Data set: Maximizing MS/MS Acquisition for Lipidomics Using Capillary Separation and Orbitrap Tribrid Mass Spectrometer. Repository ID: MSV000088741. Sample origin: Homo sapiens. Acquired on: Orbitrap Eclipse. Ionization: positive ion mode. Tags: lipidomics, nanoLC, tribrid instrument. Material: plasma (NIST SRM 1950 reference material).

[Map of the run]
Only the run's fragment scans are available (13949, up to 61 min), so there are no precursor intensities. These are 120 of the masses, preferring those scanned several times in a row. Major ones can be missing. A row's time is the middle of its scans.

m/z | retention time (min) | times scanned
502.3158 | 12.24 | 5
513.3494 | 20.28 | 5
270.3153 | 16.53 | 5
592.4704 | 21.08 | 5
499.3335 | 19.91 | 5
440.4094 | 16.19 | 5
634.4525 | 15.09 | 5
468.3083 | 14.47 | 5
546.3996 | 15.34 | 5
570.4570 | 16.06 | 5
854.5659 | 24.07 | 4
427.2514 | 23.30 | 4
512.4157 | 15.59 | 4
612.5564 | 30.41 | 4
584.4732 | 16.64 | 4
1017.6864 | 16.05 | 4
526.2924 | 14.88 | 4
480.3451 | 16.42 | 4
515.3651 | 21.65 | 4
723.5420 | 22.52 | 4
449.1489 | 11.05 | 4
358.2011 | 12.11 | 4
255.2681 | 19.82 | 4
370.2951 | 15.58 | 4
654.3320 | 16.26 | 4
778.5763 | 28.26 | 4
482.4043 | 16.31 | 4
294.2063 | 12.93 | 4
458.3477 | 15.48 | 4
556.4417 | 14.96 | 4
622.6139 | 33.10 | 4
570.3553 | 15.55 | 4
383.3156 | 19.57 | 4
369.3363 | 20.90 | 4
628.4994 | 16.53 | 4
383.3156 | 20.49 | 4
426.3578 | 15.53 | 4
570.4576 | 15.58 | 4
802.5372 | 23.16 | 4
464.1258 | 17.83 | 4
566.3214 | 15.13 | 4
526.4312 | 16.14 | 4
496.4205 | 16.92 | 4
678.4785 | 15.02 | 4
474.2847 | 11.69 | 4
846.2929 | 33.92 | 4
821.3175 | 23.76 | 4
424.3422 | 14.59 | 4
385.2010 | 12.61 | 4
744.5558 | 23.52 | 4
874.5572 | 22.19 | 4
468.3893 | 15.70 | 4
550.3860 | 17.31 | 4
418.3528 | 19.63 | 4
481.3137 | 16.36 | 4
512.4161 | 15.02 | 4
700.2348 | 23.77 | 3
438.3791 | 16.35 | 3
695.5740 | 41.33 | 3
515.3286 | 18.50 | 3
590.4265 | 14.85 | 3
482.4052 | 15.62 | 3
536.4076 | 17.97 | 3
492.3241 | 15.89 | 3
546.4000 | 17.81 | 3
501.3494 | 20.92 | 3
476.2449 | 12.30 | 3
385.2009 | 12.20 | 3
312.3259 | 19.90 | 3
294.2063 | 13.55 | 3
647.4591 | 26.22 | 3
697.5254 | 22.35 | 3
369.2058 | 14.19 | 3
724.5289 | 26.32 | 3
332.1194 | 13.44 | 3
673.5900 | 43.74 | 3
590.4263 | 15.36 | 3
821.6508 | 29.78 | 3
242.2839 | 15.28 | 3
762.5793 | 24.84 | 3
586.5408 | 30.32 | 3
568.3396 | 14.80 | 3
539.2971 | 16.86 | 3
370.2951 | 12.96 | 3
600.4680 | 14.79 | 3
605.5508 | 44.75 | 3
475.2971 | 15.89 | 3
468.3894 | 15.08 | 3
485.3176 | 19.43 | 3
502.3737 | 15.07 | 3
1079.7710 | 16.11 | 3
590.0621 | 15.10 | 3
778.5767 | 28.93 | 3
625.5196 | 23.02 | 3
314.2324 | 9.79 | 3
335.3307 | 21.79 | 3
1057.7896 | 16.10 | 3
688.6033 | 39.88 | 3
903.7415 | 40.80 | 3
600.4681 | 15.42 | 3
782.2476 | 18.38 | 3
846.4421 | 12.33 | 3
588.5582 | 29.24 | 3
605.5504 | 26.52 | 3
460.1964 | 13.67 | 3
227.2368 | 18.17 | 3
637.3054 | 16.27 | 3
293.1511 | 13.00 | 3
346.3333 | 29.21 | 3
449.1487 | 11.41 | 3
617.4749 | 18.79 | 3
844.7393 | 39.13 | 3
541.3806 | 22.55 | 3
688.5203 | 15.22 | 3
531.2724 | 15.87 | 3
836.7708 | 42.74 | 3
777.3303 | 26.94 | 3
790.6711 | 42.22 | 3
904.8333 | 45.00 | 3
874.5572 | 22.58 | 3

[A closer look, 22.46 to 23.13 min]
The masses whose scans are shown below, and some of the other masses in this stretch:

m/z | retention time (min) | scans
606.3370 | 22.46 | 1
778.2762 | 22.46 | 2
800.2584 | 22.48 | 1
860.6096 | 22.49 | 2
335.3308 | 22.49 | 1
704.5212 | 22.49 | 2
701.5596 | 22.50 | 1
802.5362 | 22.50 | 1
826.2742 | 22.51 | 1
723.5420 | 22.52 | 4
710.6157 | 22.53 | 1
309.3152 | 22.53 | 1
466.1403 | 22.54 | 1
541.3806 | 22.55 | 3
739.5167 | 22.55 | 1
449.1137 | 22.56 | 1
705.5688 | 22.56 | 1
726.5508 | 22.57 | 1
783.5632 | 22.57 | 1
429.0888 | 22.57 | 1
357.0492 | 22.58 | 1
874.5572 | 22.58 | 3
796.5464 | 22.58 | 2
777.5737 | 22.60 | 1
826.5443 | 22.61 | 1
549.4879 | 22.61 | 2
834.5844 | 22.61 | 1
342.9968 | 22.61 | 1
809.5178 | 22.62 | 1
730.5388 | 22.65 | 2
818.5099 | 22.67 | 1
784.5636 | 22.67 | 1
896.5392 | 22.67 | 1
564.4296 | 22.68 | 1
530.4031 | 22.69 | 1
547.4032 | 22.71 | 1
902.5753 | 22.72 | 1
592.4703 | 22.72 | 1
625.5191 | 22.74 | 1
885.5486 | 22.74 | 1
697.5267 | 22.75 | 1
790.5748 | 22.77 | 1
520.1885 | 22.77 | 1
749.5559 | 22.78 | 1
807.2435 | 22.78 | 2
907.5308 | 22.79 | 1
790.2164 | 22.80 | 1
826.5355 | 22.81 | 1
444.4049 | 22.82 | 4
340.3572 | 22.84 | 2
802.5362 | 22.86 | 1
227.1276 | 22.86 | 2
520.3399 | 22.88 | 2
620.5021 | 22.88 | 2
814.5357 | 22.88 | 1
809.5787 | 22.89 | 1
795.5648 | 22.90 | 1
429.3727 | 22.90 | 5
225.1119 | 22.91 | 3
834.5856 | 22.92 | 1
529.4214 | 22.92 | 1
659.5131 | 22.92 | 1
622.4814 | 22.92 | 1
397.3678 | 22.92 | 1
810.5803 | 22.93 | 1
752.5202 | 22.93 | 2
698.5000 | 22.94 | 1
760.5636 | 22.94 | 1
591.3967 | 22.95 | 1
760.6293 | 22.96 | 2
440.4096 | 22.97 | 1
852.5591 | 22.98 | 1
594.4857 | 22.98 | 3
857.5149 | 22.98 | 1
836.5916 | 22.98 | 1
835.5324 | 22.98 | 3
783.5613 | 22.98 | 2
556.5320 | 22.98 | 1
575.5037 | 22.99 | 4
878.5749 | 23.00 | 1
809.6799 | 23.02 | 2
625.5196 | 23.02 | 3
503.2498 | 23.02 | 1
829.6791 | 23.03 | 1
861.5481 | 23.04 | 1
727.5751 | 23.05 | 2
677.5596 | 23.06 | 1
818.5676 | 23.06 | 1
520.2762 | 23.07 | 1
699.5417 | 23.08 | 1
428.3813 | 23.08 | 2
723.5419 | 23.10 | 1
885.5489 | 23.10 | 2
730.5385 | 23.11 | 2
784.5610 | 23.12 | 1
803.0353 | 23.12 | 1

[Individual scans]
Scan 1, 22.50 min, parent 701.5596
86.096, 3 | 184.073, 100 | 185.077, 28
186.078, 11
[M+H]+ of SM 34:2;O2, C39H77N2O6P (rule-based lipid annotation).
Fragment ions:
  184.073 C5H15NO4P+

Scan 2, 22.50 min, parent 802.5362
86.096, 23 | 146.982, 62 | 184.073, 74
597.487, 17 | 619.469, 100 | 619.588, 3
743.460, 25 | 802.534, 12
Likely formula C44H78NO8P ([M+Na]+, ion C44H78NNaO8P+). Confidence 0.95.
Fragment ions:
  802.534 precursor
  743.460 C41H69NaO8P+ (C3H9N lost)
  597.487 C39H65O4+
  146.982 C2H5NaO4P+
  86.096 C5H12N+

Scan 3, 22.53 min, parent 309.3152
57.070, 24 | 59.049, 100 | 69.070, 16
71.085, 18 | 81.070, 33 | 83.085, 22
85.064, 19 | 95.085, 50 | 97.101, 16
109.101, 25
Ion formula probably C21H41O+. Confidence 0.75.
Fragment ions:
  109.101 C8H13+
  97.101 C7H13+
  95.085 C7H11+
  85.064 C5H9O+
  83.085 C6H11+
  81.070 C6H9+
  71.085 C5H11+
  69.070 C5H9+
  59.049 C3H7O+
  57.070 C4H9+

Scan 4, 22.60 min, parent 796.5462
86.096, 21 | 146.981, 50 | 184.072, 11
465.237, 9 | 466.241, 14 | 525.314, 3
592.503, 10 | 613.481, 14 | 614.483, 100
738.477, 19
Lipid PC 34:2;O (C42H80NO9P, [M+Na]+); chains and positions are not fixed. Confidence 0.98.
Fragment ions:
  738.477 C39H72NaO9P+•
  465.237 C23H39NaO6P+
  146.981 C2H5NaO4P+
  86.096 C5H12N+

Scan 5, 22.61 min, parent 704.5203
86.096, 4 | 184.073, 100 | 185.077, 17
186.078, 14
Level 3: PC 30:1 | C38H74NO8P | [M+H]+.
Fragment ions:
  184.073 C5H15NO4P+

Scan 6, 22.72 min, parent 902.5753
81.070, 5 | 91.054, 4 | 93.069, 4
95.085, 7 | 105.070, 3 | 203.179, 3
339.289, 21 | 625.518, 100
phosphatidylinositol; PI 38:5; C47H81O13P; [M+NH4]+.
Fragment ions:
  625.518 C41H69O4+
  339.289 C21H39O3+
  95.085 C7H11+
  93.069 C7H9+
  81.070 C6H9+

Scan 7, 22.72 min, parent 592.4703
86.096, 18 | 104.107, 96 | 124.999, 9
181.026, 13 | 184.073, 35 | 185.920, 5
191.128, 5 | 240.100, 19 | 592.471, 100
LPC O-24:1, C32H66NO6P, [M+H]+ (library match).
Fragment ions:
  592.471 precursor
  184.073 C5H15NO4P+
  181.026 C5H10O5P+
  124.999 C2H6O4P+
  104.107 C5H14NO+
  86.096 C5H12N+

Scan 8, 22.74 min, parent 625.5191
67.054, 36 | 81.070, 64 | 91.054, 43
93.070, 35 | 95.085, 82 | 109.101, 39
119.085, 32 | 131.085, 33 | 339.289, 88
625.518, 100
Ion formula C41H69O4+; adduct and structure open. Confidence 0.98.
Fragment ions:
  625.518 precursor
  339.289 C21H39O3+
  131.085 C10H11+
  119.085 C9H11+
  109.101 C8H13+
  95.085 C7H11+
  93.070 C7H9+
  91.054 C7H7+
  81.070 C6H9+
  67.054 C5H7+

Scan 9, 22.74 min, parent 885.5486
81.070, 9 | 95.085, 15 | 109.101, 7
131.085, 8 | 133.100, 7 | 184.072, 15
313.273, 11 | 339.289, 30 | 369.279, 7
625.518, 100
Comes out with scan 6, and together they fit one molecule, C47H81O13P, as [M+NH4]+ there and [M+H]+ here. That would make the ion C47H82O13P+.
Fragment ions:
  625.518 C41H69O4+
  369.279 C25H37O2+
  339.289 C21H39O3+
  313.273 C19H37O3+
  133.100 C10H13+
  131.085 C10H11+
  109.101 C8H13+
  95.085 C7H11+
  81.070 C6H9+

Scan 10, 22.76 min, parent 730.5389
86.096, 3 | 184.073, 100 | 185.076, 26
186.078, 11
Fragments are those of a phosphatidylcholine. Mass fits PC 32:2, C40H76NO8P, as [M+H]+. Sum composition; the individual chains are not resolved.
Fragment ions:
  184.073 C5H15NO4P+

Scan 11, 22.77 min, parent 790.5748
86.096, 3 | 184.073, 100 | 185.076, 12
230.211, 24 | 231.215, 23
ether phosphatidylcholine; PC O-38:7; C46H80NO7P; [M+H]+.
Fragment ions:
  230.211 C13H28NO2+
  184.073 C5H15NO4P+

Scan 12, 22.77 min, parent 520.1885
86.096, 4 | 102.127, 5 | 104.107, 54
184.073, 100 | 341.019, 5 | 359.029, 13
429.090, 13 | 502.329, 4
By mass alone: 104.107 C5H14NO+. Often a marker: 104.107 (choline); isomers are possible. Formula: undetermined. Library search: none.

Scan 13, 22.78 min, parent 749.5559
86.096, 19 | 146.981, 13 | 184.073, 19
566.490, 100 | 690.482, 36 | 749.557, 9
Likely formula C41H79N2O6P ([M+Na]+, ion C41H79N2NaO6P+). Confidence 0.97. Likely class: Sphingolipids.
Fragment ions:
  749.557 precursor
  690.482 C38H70NNaO6P+ (C3H9N lost)
  146.981 C2H5NaO4P+
  86.096 C5H12N+

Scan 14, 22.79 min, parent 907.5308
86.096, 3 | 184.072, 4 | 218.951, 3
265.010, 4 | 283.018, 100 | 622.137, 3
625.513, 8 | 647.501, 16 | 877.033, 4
Comes out with scan 6, and the two masses fit one molecule, C47H81O13P, as [M+NH4]+ there and [M+Na]+ here. That would make the ion C47H81NaO13P+.
Fragment ions:
  283.018 C6H13NaO9P+

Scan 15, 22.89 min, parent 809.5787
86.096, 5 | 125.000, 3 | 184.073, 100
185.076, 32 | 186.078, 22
Ion formula probably C45H82N2O8P+.
Fragment ions:
  184.073 C5H15NO4P+
  86.096 C5H12N+

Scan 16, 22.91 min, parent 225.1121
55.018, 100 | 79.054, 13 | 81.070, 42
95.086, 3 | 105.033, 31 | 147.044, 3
Ion formula C12H17O4+; adduct and structure open. Confidence 0.99.
Fragment ions:
  105.033 C7H5O+
  81.070 C6H9+
  79.054 C6H7+
  55.018 C3H3O+

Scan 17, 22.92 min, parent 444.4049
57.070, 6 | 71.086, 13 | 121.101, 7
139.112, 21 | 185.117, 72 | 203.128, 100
Ion formula C26H54NO4+; adduct and structure open. Confidence 1.00.
Fragment ions:
  203.128 C10H19O4+
  185.117 C10H17O3+
  139.112 C9H15O+
  121.101 C9H13+
  71.086 C5H11+
  57.070 C4H9+

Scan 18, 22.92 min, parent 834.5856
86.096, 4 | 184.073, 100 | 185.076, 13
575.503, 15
Probably PC 36:2;O3, C44H84NO11P, as [M+H]+. Confidence 0.75.
Fragment ions:
  575.503 C37H67O4+
  184.073 C5H15NO4P+

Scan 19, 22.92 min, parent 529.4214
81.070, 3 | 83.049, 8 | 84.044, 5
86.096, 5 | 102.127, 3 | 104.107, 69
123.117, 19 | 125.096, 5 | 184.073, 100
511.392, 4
By mass alone: 125.096 C8H13O+, 123.117 C9H15+, 104.107 C5H14NO+, 86.096 C5H12N+, 83.049 C5H7O+. Often a marker: 104.107 (choline); isomers are possible. Formula: undetermined. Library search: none.

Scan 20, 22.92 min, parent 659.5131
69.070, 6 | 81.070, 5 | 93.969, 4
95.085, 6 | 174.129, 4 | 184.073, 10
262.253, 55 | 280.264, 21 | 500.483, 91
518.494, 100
Ion formula C36H72N2O6P+; adduct and structure open. Confidence 1.00.
Fragment ions:
  262.253 C18H32N+
  184.073 C5H15NO4P+
  95.085 C7H11+
  81.070 C6H9+
  69.070 C5H9+

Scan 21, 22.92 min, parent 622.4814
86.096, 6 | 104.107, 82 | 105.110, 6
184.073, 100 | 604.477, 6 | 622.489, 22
Ion formula C33H69NO7P+; adduct and structure open. Confidence 0.93.
Fragment ions:
  184.073 C5H15NO4P+
  104.107 C5H14NO+
  86.096 C5H12N+

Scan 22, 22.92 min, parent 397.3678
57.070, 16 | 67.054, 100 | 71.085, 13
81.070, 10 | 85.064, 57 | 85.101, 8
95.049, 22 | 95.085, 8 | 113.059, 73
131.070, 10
Ion formula C25H49O3+; adduct and structure open. Confidence 0.99.
Fragment ions:
  131.070 C6H11O3+
  113.059 C6H9O2+
  95.085 C7H11+
  95.049 C6H7O+
  85.101 C6H13+
  85.064 C5H9O+
  81.070 C6H9+
  71.085 C5H11+
  67.054 C5H7+
  57.070 C4H9+

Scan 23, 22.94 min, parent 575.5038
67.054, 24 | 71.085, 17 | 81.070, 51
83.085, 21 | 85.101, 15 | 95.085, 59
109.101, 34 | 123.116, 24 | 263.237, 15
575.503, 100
Ion formula C37H67O4+; adduct and structure open. Confidence 1.00.
Fragment ions:
  575.503 precursor
  263.237 C18H31O+
  123.116 C9H15+
  109.101 C8H13+
  95.085 C7H11+
  85.101 C6H13+
  83.085 C6H11+
  81.070 C6H9+
  71.085 C5H11+
  67.054 C5H7+

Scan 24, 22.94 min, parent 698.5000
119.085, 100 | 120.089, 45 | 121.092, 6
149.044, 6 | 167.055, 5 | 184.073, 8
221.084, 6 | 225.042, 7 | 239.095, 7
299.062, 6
By mass alone: 149.044 C5H9O5+, 119.085 C9H11+. Formula: undetermined. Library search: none.

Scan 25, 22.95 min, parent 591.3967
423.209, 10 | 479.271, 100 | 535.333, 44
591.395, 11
Likely formula C38H55O3P ([M+H]+, ion C38H56O3P+). Confidence 0.82.
Fragment ions:
  591.395 precursor
  535.333 C34H48O3P+ (C4H8 lost)
  479.271 C30H40O3P+
Candidates for C38H55O3P [M+H]+, with the chance of each:
  (4-tert-butylphenyl) bis(2,4-ditert-butylphenyl) phosphite, CC(C)(C)c1ccc(OP(Oc2ccc(C(C)(C)C)cc2C(C)(C)C)Oc2ccc(C(C)(C)C)cc2C(C)(C)C)cc1 0.12
  not listed 0.88

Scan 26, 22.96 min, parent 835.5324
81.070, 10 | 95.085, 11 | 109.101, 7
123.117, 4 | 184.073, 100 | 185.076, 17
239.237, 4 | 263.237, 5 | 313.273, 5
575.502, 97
By mass alone: 109.101 C8H13+, 95.085 C7H11+, 81.070 C6H9+. Formula: undetermined. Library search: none.

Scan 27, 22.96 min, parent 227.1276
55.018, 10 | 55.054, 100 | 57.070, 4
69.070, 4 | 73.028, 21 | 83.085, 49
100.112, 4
Likely formula C12H18O4 ([M+H]+, ion C12H19O4+). Confidence 0.99.
Fragment ions:
  83.085 C6H11+
  73.028 C3H5O2+
  55.054 C4H7+
  55.018 C3H3O+
Candidates for C12H18O4 [M+H]+, with the chance of each:
  1,6-Bis(acryloyloxy)hexane, C=CC(=O)OCCCCCCOC(=O)C=C 0.49
  (3-methyl-5-prop-2-enoyloxypentyl) prop-2-enoate, C=CC(=O)OCCC(C)CCOC(=O)C=C 0.07
  2-prop-2-enoyloxyhexyl prop-2-enoate, C=CC(=O)OCC(CCCC)OC(=O)C=C 0.04
  5-prop-2-enoyloxyhexyl prop-2-enoate, C=CC(=O)OCCCCC(C)OC(=O)C=C 0.04
  not listed 0.36

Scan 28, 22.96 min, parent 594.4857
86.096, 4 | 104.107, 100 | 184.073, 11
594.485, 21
Ion formula C32H69NO6P+; adduct and structure open. Confidence 1.00.
Fragment ions:
  594.485 precursor
  184.073 C5H15NO4P+
  104.107 C5H14NO+

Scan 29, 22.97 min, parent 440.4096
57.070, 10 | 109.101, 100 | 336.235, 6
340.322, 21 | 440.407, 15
Ion formula probably C27H54NO3+. Confidence 0.88.
Fragment ions:
  440.407 precursor
  109.101 C8H13+
  57.070 C4H9+

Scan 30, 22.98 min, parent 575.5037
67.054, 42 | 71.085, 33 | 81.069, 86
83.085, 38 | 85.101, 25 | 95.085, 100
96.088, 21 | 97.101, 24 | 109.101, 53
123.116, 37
Ion formula C37H67O4+; adduct and structure open. Confidence 1.00.
Fragment ions:
  123.116 C9H15+
  109.101 C8H13+
  97.101 C7H13+
  95.085 C7H11+
  85.101 C6H13+
  83.085 C6H11+
  81.069 C6H9+
  71.085 C5H11+
  67.054 C5H7+

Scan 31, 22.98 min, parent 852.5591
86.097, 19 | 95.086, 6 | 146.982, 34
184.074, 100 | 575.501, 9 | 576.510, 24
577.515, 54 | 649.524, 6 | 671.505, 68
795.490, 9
Ion formula C43H83NO13P+; adduct and structure open. Another ion of the same compound would help confirm this.

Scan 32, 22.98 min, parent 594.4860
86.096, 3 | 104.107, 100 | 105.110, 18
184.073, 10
Ion formula C32H69NO6P+; adduct and structure open. Confidence 1.00.
Fragment ions:
  184.073 C5H15NO4P+
  104.107 C5H14NO+

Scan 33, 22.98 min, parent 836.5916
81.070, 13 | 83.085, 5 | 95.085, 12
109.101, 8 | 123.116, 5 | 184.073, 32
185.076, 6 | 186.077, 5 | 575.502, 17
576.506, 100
Ion formula probably C44H85NO11P+. The selected precursor is its M+2 isotope peak.

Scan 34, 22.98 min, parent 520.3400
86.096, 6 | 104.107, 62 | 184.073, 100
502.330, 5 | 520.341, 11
Level 3: LPC 18:2 | C26H50NO7P | [M+H]+.
Fragment ions:
  520.341 precursor
  184.073 C5H15NO4P+
  104.107 C5H14NO+
  86.096 C5H12N+

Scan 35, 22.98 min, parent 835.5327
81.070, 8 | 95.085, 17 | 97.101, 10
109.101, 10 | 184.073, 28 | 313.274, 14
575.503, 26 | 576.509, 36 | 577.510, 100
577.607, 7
Likely formula C43H79O13P ([M+H]+, ion C43H80O13P+). Confidence 1.00. Likely class: Glycerophospholipids.
Fragment ions:
  576.509 C37H68O4+•
  575.503 C37H67O4+
  313.274 C19H37O3+
  109.101 C8H13+
  97.101 C7H13+
  95.085 C7H11+
  81.070 C6H9+

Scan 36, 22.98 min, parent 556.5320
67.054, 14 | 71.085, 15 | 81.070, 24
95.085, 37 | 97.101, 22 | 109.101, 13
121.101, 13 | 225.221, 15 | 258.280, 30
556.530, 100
By mass alone: 121.101 C9H13+, 109.101 C8H13+, 97.101 C7H13+, 95.085 C7H11+, 81.070 C6H9+, 71.085 C5H11+, 67.054 C5H7+. Formula: undetermined. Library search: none.

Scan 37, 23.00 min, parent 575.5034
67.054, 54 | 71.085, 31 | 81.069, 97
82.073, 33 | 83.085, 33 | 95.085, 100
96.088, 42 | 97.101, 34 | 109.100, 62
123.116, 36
Ion formula C37H67O4+; adduct and structure open. Confidence 1.00.
Fragment ions:
  123.116 C9H15+
  109.100 C8H13+
  97.101 C7H13+
  95.085 C7H11+
  83.085 C6H11+
  81.069 C6H9+
  71.085 C5H11+
  67.054 C5H7+

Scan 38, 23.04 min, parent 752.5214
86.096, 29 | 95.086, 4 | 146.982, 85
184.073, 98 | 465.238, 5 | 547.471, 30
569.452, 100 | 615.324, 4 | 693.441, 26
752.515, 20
Ion formula C40H76NNaO8P+; adduct and structure open. Confidence 0.99.
Fragment ions:
  752.515 precursor
  547.471 C35H63O4+
  146.982 C2H5NaO4P+
  86.096 C5H12N+

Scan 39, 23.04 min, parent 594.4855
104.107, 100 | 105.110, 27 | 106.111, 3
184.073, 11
Ion formula C32H69NO6P+; adduct and structure open. Confidence 1.00. Likely class: Glycerophospholipids.
Fragment ions:
  184.073 C5H15NO4P+
  104.107 C5H14NO+

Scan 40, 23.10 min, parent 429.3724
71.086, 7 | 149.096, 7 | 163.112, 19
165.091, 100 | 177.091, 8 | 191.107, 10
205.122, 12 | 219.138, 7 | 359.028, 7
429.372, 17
Ion formula C29H49O2+; adduct and structure open. Confidence 0.99.
Fragment ions:
  429.372 precursor
  219.138 C14H19O2+
  205.122 C13H17O2+
  191.107 C12H15O2+
  177.091 C11H13O2+
  165.091 C10H13O2+
  163.112 C11H15O+
  149.096 C10H13O+
  71.086 C5H11+

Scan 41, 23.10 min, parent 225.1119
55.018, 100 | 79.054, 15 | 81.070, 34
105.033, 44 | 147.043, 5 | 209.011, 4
Ion formula C12H17O4+; adduct and structure open. Confidence 0.99.
Fragment ions:
  147.043 C9H7O2+
  105.033 C7H5O+
  81.070 C6H9+
  79.054 C6H7+
  55.018 C3H3O+

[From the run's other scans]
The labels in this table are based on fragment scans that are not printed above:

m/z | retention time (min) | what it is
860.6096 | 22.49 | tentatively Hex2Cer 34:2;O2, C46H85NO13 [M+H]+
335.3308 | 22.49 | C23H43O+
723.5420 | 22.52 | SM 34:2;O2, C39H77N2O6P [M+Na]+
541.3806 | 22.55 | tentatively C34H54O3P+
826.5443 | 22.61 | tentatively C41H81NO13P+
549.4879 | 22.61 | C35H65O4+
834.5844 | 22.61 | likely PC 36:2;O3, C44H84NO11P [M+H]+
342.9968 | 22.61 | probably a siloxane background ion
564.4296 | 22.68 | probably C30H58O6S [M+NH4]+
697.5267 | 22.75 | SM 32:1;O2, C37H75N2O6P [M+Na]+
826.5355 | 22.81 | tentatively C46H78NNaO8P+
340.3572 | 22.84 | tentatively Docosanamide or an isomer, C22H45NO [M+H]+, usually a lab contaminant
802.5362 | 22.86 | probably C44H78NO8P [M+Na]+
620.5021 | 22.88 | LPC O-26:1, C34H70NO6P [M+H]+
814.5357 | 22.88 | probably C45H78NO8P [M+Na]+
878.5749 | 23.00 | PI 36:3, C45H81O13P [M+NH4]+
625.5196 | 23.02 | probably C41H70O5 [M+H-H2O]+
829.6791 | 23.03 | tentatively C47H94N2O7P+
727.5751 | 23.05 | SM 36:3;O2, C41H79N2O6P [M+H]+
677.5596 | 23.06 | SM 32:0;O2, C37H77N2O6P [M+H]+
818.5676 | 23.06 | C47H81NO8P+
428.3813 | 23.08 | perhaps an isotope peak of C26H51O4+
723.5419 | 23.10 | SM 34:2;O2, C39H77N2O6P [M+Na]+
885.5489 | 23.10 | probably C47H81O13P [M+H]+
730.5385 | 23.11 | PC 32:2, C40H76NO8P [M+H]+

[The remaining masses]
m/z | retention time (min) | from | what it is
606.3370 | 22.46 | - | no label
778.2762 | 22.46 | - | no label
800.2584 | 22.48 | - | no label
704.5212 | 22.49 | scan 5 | PC 30:1, C38H74NO8P [M+H]+
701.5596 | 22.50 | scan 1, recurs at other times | SM 34:2;O2, C39H77N2O6P [M+H]+ (perhaps background, or a peak's tail)
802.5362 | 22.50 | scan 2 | probably C44H78NO8P [M+Na]+
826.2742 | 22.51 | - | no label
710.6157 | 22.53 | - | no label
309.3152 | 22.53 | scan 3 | tentatively C21H41O+
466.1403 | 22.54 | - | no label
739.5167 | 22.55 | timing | probably [M+K]+ of the molecule that gives 723.5420 (SM 34:2;O2)
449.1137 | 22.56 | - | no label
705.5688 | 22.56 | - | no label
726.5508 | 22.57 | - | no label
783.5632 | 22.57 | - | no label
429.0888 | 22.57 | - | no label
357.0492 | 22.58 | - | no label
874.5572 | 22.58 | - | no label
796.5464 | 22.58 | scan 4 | PC 34:2;O, C42H80NO9P [M+Na]+
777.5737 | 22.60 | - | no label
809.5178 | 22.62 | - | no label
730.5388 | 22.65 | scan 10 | PC 32:2, C40H76NO8P [M+H]+
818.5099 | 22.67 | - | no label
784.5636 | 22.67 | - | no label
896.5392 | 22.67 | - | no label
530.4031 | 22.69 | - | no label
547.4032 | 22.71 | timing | probably [M+H]+ of the molecule that gives 564.4296 (C30H58O6S)
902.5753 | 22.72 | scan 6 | PI 38:5, C47H81O13P [M+NH4]+
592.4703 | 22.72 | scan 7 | putatively LPC O-24:1, C32H66NO6P [M+H]+
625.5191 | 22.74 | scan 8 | C41H69O4+
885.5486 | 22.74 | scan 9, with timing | probably [M+H]+ of the molecule that gives 902.5753 (PI 38:5)
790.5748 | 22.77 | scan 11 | PC O-38:7, C46H80NO7P [M+H]+
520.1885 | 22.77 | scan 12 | no label
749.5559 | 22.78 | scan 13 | probably C41H79N2O6P [M+Na]+
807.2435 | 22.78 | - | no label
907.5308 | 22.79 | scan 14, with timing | probably [M+Na]+ of the molecule that gives 902.5753 (PI 38:5)
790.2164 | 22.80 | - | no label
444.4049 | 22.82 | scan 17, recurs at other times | C26H54NO4+ (perhaps background, or a peak's tail)
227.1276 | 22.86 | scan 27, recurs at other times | probably C12H18O4 [M+H]+ (perhaps background, or a peak's tail)
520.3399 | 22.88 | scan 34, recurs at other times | LPC 18:2, C26H50NO7P [M+H]+ (perhaps background, or a peak's tail)
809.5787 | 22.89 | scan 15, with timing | probably [M+NH4]+ of the molecule that gives 814.5357 (C45H78NO8P)
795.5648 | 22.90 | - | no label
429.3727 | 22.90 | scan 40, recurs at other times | C29H49O2+ (perhaps background, or a peak's tail)
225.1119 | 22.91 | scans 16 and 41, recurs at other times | C12H17O4+ (perhaps background, or a peak's tail)
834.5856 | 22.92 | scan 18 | likely PC 36:2;O3, C44H84NO11P [M+H]+
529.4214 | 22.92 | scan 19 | no label
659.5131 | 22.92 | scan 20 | C36H72N2O6P+
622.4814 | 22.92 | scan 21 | C33H69NO7P+
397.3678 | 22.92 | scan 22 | C25H49O3+
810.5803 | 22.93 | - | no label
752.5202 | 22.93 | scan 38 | C40H76NNaO8P+
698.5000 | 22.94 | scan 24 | no label
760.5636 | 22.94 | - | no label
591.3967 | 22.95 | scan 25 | probably C38H55O3P [M+H]+
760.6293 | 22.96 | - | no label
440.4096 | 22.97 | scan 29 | tentatively C27H54NO3+
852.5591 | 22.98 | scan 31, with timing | probably [M+NH4]+ of the molecule that gives 835.5324 (C43H79O13P)
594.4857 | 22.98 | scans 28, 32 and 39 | C32H69NO6P+
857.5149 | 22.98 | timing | probably [M+Na]+ of the molecule that gives 835.5324 (C43H79O13P)
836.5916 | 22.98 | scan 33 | perhaps an isotope peak of C44H85NO11P+
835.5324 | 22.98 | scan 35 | probably C43H79O13P [M+H]+
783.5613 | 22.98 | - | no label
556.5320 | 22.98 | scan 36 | no label
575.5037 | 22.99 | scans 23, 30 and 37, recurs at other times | C37H67O4+ (perhaps background, or a peak's tail)
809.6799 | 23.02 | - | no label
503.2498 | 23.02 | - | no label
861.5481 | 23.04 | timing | probably [M+H]+ of the molecule that gives 878.5749 (PI 36:3)
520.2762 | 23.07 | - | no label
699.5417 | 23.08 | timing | probably [M+Na]+ of the molecule that gives 677.5596 (SM 32:0;O2)
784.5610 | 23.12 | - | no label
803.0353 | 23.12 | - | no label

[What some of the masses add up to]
- At 22.52 min, 2 masses probably come from one molecule, SM 34:2;O2 (C39H77N2O6P): 723.5420 [M+Na]+ and 739.5167 [M+K]+.
- At 22.68 min, 2 masses probably come from one molecule, C30H58O6S: 564.4296 [M+NH4]+ and 547.4032 [M+H]+.
- At 22.72 min, 3 masses probably come from one molecule, PI 38:5 (C47H81O13P): 902.5753 [M+NH4]+, 885.5486 [M+H]+ and 907.5308 [M+Na]+.
- At 22.88 min, 2 masses probably come from one molecule, C45H78NO8P: 814.5357 [M+Na]+ and 809.5787 [M+NH4]+.
- At 22.98 min, 3 masses probably come from one molecule, C43H79O13P: 835.5324 [M+H]+, 857.5149 [M+Na]+ and 852.5591 [M+NH4]+.
- At 23.00 min, 2 masses probably come from one molecule, PI 36:3 (C45H81O13P): 878.5749 [M+NH4]+ and 861.5481 [M+H]+.
- At 23.06 min, 2 masses probably come from one molecule, SM 32:0;O2 (C37H77N2O6P): 677.5596 [M+H]+ and 699.5417 [M+Na]+.